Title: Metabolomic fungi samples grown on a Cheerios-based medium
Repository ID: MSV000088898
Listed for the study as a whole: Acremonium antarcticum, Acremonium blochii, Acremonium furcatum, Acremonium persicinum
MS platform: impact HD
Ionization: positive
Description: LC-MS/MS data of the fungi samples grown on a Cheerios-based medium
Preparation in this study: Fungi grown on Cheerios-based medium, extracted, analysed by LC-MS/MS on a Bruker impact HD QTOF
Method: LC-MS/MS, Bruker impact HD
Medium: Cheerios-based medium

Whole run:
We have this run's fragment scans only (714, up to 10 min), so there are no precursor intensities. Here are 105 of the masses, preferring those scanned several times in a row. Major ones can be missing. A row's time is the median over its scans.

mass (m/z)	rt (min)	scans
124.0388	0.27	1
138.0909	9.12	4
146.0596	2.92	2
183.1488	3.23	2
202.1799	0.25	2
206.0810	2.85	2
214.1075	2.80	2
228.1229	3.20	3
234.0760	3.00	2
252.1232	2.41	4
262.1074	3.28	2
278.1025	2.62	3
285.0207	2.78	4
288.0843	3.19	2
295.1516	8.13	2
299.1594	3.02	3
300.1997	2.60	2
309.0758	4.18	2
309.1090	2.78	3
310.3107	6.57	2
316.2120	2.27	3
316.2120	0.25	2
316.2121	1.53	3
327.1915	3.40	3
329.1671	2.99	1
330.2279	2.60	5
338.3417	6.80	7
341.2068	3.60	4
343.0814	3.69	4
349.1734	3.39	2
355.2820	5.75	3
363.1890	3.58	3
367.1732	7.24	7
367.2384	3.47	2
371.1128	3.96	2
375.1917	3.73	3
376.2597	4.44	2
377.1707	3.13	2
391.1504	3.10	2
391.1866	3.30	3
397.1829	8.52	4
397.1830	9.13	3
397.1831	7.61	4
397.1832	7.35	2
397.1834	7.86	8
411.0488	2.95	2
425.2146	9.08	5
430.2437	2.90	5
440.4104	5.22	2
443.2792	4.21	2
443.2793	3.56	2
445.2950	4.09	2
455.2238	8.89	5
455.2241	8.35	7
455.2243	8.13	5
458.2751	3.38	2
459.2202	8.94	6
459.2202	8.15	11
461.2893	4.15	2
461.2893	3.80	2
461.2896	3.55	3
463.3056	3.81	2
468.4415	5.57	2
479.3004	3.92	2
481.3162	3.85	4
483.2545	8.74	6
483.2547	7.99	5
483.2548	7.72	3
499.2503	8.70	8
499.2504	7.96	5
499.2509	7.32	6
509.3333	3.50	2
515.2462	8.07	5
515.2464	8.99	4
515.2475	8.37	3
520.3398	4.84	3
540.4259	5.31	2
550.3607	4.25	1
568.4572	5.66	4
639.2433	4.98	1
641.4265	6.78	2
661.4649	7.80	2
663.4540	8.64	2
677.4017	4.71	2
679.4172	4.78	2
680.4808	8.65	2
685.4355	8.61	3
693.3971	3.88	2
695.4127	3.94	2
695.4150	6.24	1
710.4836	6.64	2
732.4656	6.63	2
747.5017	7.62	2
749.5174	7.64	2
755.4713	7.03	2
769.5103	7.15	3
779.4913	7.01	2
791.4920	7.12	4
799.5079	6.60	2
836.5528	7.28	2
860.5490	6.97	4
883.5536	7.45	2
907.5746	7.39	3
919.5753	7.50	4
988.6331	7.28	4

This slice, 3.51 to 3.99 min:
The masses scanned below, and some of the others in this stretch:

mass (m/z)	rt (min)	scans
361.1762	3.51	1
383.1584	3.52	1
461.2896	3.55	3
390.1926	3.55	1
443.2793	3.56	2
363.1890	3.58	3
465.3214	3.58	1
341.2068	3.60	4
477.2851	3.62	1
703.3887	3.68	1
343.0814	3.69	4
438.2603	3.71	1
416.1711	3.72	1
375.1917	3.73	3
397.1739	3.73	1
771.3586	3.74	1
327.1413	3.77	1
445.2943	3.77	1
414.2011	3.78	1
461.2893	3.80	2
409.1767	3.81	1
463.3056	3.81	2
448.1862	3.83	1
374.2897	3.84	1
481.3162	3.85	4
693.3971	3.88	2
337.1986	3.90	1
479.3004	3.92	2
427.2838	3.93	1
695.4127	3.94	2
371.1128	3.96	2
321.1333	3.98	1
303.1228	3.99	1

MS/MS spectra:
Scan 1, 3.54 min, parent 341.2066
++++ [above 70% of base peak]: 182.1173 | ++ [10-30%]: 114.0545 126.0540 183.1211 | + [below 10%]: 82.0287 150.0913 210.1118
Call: Ion formula probably C17H29N2O5+. A better scan would help confirm this. Estimated probability 0.87.
Annotated peaks:
  m/z 182.1173 C10H16NO2+
  m/z 150.0913 C9H12NO+
  m/z 126.0540 C6H8NO2+
  m/z 114.0545 C5H8NO2+
  m/z 82.0287 C4H4NO+

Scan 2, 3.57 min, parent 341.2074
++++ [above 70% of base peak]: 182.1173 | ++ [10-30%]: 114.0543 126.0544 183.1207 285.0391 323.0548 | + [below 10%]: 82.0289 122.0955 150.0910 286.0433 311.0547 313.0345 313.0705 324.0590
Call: Ion formula probably C17H29N2O5+. Estimated probability 0.86.
Annotated peaks:
  m/z 182.1173 C10H16NO2+
  m/z 150.0910 C9H12NO+
  m/z 126.0544 C6H8NO2+
  m/z 114.0543 C5H8NO2+
  m/z 82.0289 C4H4NO+

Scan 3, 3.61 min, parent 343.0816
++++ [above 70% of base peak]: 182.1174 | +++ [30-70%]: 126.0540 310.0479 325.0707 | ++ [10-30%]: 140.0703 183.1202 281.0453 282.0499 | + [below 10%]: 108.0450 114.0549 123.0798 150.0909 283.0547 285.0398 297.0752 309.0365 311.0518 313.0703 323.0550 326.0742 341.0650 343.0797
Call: Ion formula probably C18H15O7+. Some main peaks are unassigned, so the spectrum may be mixed.

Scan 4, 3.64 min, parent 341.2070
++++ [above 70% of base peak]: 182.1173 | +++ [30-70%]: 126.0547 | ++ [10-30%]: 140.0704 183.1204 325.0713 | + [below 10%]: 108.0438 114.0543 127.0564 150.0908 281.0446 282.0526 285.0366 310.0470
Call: Ion formula probably C17H29N2O5+. Estimated probability 0.90.
Annotated peaks:
  m/z 182.1173 C10H16NO2+
  m/z 150.0908 C9H12NO+
  m/z 140.0704 C7H10NO2+
  m/z 126.0547 C6H8NO2+
  m/z 114.0543 C5H8NO2+
  m/z 108.0438 C6H6NO+

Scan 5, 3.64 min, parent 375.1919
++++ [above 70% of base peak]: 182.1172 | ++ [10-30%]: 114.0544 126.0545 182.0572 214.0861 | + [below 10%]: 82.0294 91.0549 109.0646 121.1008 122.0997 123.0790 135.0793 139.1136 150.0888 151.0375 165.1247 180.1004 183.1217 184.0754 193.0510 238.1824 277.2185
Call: Ion formula probably C20H27N2O5+. Estimated probability 0.69.
Annotated peaks:
  m/z 214.0861 C13H12NO2+
  m/z 184.0754 C12H10NO+
  m/z 182.1172 C10H16NO2+
  m/z 182.0572 C9H10O4+•
  m/z 135.0793 C9H11O+
  m/z 126.0545 C6H8NO2+
  m/z 121.1008 C9H13+
  m/z 114.0544 C5H8NO2+
  m/z 109.0646 C7H9O+
  m/z 82.0294 C4H4NO+

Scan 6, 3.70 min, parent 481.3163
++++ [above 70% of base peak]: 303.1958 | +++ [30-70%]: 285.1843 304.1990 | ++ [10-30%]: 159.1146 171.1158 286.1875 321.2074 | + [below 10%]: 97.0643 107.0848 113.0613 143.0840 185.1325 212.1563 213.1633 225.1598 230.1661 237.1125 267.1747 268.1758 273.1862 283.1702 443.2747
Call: Ion formula probably C27H45O7+. Another ion of the same compound would help confirm this.

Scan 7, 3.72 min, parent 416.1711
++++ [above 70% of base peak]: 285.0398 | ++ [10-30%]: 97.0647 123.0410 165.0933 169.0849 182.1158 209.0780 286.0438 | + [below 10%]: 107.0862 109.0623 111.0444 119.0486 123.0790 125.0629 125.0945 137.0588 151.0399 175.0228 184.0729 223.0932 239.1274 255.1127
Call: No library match. Formula: undetermined. Small ions: 111.0444 C6H7O2+, 97.0647 C6H9O+.

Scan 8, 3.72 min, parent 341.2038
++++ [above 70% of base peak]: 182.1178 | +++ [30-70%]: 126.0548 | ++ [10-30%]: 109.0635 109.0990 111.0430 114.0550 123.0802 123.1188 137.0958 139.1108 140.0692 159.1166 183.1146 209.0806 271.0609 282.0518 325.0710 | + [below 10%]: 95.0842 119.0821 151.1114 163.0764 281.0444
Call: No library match. Formula: undetermined. Small ions: 159.1166 C12H15+, 137.0958 C9H13O+, 126.0548 C6H8NO2+, 114.0550 C5H8NO2+.

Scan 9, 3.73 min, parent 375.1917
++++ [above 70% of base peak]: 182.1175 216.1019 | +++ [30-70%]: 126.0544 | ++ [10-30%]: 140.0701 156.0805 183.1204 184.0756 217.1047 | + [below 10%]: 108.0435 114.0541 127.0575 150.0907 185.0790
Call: Likely formula C20H26N2O5 ([M+H]+, ion C20H27N2O5+). Estimated probability 0.91. Likely class: Carboxylic acids and derivatives.
Annotated peaks:
  m/z 216.1019 C13H14NO2+
  m/z 184.0756 C12H10NO+
  m/z 182.1175 C10H16NO2+
  m/z 156.0805 C11H10N+
  m/z 140.0701 C7H10NO2+
  m/z 126.0544 C6H8NO2+
  m/z 114.0541 C5H8NO2+

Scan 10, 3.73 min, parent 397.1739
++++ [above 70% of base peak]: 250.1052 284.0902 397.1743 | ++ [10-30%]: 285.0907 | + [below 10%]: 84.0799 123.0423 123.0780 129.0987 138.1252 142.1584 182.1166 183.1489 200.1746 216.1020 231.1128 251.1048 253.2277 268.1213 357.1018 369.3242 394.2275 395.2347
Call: Comes out with scan 9, and the two masses fit one molecule, C20H26N2O5, as [M+H]+ there and [M+Na]+ here. So this ion is probably C20H26N2NaO5+.
Annotated peaks:
  m/z 397.1743 precursor
  m/z 284.0902 C16H14NO4+
  m/z 250.1052 C11H17NNaO4+
  m/z 216.1020 C13H14NO2+
  m/z 183.1489 C10H19N2O+
  m/z 142.1584 C9H20N+
  m/z 84.0799 C5H10N+

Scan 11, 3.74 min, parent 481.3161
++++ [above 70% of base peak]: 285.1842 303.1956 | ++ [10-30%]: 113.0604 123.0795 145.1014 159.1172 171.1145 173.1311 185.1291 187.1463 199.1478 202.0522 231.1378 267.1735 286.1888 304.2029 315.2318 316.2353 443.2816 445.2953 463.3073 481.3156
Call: Ion formula probably C27H45O7+. Another ion of the same compound would help confirm this. Estimated probability 0.67.
Annotated peaks:
  m/z 481.3156 precursor
  m/z 445.2953 C27H41O5+
  m/z 315.2318 C21H31O2+
  m/z 304.2029 C19H28O3+•
  m/z 303.1956 C19H27O3+
  m/z 231.1378 C15H19O2+
  m/z 199.1478 C15H19+
  m/z 173.1311 C13H17+
  m/z 159.1172 C12H15+
  m/z 145.1014 C11H13+
  m/z 113.0604 C6H9O2+

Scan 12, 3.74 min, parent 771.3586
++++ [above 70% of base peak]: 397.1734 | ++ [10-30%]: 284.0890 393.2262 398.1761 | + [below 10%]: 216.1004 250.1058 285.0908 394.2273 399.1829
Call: Appears at about the same time as scan 9, and together they fit one molecule, C20H26N2O5, as [M+H]+ there and [2M+Na]+ here. That would make the ion C40H52N4NaO10+.
Annotated peaks:
  m/z 394.2273 C27H28N3+
  m/z 284.0890 C14H15NNaO4+

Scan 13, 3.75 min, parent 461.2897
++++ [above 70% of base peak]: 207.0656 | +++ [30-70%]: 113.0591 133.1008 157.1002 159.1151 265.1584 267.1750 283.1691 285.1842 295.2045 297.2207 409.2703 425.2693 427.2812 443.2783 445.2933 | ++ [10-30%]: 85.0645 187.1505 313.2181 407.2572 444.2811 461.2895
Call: Ion formula probably C27H41O6+.

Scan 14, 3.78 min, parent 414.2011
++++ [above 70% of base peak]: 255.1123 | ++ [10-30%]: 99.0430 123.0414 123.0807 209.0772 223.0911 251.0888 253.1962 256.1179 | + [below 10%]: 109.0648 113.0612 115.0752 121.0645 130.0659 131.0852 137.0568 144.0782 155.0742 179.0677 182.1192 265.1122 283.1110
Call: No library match. Formula: undetermined. Small ions: 131.0852 C10H11+, 121.0645 C8H9O+, 115.0752 C6H11O2+, 109.0648 C7H9O+.

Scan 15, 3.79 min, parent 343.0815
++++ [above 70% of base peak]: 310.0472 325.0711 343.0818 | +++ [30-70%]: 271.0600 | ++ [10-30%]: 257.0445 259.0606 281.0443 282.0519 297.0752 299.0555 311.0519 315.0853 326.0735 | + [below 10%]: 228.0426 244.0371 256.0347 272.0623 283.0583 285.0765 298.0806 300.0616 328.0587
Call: [M+H]+ of C18H14O7; a weak lead is Hydroxydihydrosterigmatocystin, COc1cc2c(c3oc4cccc(O)c4c(=O)c13)C1CC(O)OC1O2 or something close to it. Estimated probability 0.50. Likely class: Benzopyrans.
Annotated peaks:
  m/z 343.0818 precursor
  m/z 325.0711 C18H13O6+
  m/z 315.0853 C17H15O6+
  m/z 310.0472 C17H10O6+•
  m/z 299.0555 C16H11O6+
  m/z 297.0752 C17H13O5+
  m/z 282.0519 C16H10O5+•
  m/z 281.0443 C16H9O5+
  m/z 271.0600 C15H11O5+
  m/z 257.0445 C14H9O5+

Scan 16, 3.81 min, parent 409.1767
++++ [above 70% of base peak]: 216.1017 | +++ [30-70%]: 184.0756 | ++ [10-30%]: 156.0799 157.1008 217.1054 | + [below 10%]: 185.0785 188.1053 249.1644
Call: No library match. Formula: undetermined. Small ions: 157.1008 C12H13+, 156.0799 C11H10N+.

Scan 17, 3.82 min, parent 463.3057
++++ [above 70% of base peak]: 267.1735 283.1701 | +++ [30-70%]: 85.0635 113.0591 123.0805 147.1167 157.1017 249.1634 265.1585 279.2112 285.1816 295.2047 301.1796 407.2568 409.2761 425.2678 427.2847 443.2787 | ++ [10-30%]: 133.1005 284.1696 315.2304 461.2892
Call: Ion formula probably C27H43O6+.

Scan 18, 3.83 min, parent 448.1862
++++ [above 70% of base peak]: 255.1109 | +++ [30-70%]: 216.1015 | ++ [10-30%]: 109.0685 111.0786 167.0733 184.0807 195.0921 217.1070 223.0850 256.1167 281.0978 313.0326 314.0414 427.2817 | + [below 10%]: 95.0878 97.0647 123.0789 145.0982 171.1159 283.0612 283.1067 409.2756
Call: Ion formula probably C25H26N3O5+.

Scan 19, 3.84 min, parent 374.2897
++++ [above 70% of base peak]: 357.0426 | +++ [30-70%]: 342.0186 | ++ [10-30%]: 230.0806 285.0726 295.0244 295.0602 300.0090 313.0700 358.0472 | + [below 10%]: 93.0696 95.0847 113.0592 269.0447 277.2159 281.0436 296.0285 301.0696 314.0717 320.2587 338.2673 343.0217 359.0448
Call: Ion formula probably C20H40NO5+. Some main peaks are unassigned, so the spectrum may be mixed.

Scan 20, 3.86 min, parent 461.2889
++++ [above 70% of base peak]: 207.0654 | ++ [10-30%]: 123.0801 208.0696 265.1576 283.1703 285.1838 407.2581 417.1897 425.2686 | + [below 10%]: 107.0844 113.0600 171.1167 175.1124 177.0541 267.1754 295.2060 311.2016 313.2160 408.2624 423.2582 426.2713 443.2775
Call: Ion formula probably C27H41O6+. Estimated probability 0.82.
Annotated peaks:
  m/z 443.2775 C27H39O5+
  m/z 425.2686 C27H37O4+
  m/z 407.2581 C27H35O3+
  m/z 313.2160 C21H29O2+
  m/z 295.2060 C21H27O+
  m/z 285.1838 C19H25O2+
  m/z 207.0654 C11H11O4+
  m/z 177.0541 C10H9O3+
  m/z 171.1167 C13H15+
  m/z 113.0600 C6H9O2+
  m/z 107.0844 C8H11+

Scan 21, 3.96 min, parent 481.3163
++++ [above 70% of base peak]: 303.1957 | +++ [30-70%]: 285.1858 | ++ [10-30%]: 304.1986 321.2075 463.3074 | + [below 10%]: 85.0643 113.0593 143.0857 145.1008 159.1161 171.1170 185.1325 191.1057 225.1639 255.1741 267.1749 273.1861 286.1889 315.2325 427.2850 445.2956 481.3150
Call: Likely formula C27H44O7 ([M+H]+, ion C27H45O7+). Estimated probability 0.90.
Annotated peaks:
  m/z 481.3150 precursor
  m/z 303.1957 C19H27O3+
  m/z 255.1741 C18H23O+
  m/z 225.1639 C17H21+
  m/z 191.1057 C12H15O2+
  m/z 185.1325 C14H17+
  m/z 171.1170 C13H15+
  m/z 159.1161 C12H15+
  m/z 145.1008 C11H13+
  m/z 143.0857 C11H11+
  m/z 113.0593 C6H9O2+
  m/z 85.0643 C5H9O+

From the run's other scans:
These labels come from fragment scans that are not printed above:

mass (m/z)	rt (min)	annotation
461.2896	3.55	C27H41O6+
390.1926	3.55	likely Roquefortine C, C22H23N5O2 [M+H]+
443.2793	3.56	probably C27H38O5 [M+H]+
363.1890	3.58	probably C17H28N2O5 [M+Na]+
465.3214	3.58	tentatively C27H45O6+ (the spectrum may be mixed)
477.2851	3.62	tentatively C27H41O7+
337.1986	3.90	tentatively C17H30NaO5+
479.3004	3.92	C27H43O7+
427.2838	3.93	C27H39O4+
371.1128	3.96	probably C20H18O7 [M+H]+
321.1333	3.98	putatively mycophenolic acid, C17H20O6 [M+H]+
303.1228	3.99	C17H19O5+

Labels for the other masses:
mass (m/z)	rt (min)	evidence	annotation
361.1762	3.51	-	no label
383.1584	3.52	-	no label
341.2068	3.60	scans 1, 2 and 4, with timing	probably [M+H]+ of the molecule that gives 363.1890 (C17H28N2O5)
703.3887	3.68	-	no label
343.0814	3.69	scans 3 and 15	tentatively Hydroxydihydrosterigmatocystin or an isomer, C18H14O7 [M+H]+
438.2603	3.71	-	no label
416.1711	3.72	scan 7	no label
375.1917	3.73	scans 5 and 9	probably C20H26N2O5 [M+H]+
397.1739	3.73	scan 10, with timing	probably [M+Na]+ of the molecule that gives 375.1917 (C20H26N2O5)
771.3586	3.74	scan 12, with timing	probably [2M+Na]+ of the molecule that gives 375.1917 (C20H26N2O5)
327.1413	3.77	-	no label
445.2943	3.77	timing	probably [M+H-2H2O]+ of the molecule that gives 481.3162 (C27H44O7)
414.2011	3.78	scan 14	no label
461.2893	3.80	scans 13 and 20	tentatively C27H41O6+
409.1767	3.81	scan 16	no label
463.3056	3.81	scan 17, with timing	probably [M+H-H2O]+ of the molecule that gives 481.3162 (C27H44O7)
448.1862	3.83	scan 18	tentatively C25H26N3O5+
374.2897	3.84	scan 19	tentatively C20H40NO5+ (the spectrum may be mixed)
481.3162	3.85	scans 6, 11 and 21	probably C27H44O7 [M+H]+
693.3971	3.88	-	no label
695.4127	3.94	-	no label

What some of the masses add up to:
- At 3.58 min, 2 masses probably come from one molecule, C17H28N2O5: 363.1890 [M+Na]+ and 341.2068 [M+H]+.
- At 3.73 min, 3 masses probably come from one molecule, C20H26N2O5: 375.1917 [M+H]+, 397.1739 [M+Na]+ and 771.3586 [2M+Na]+.
- At 3.85 min, 3 masses probably come from one molecule, C27H44O7: 481.3162 [M+H]+, 463.3056 [M+H-H2O]+ and 445.2943 [M+H-2H2O]+.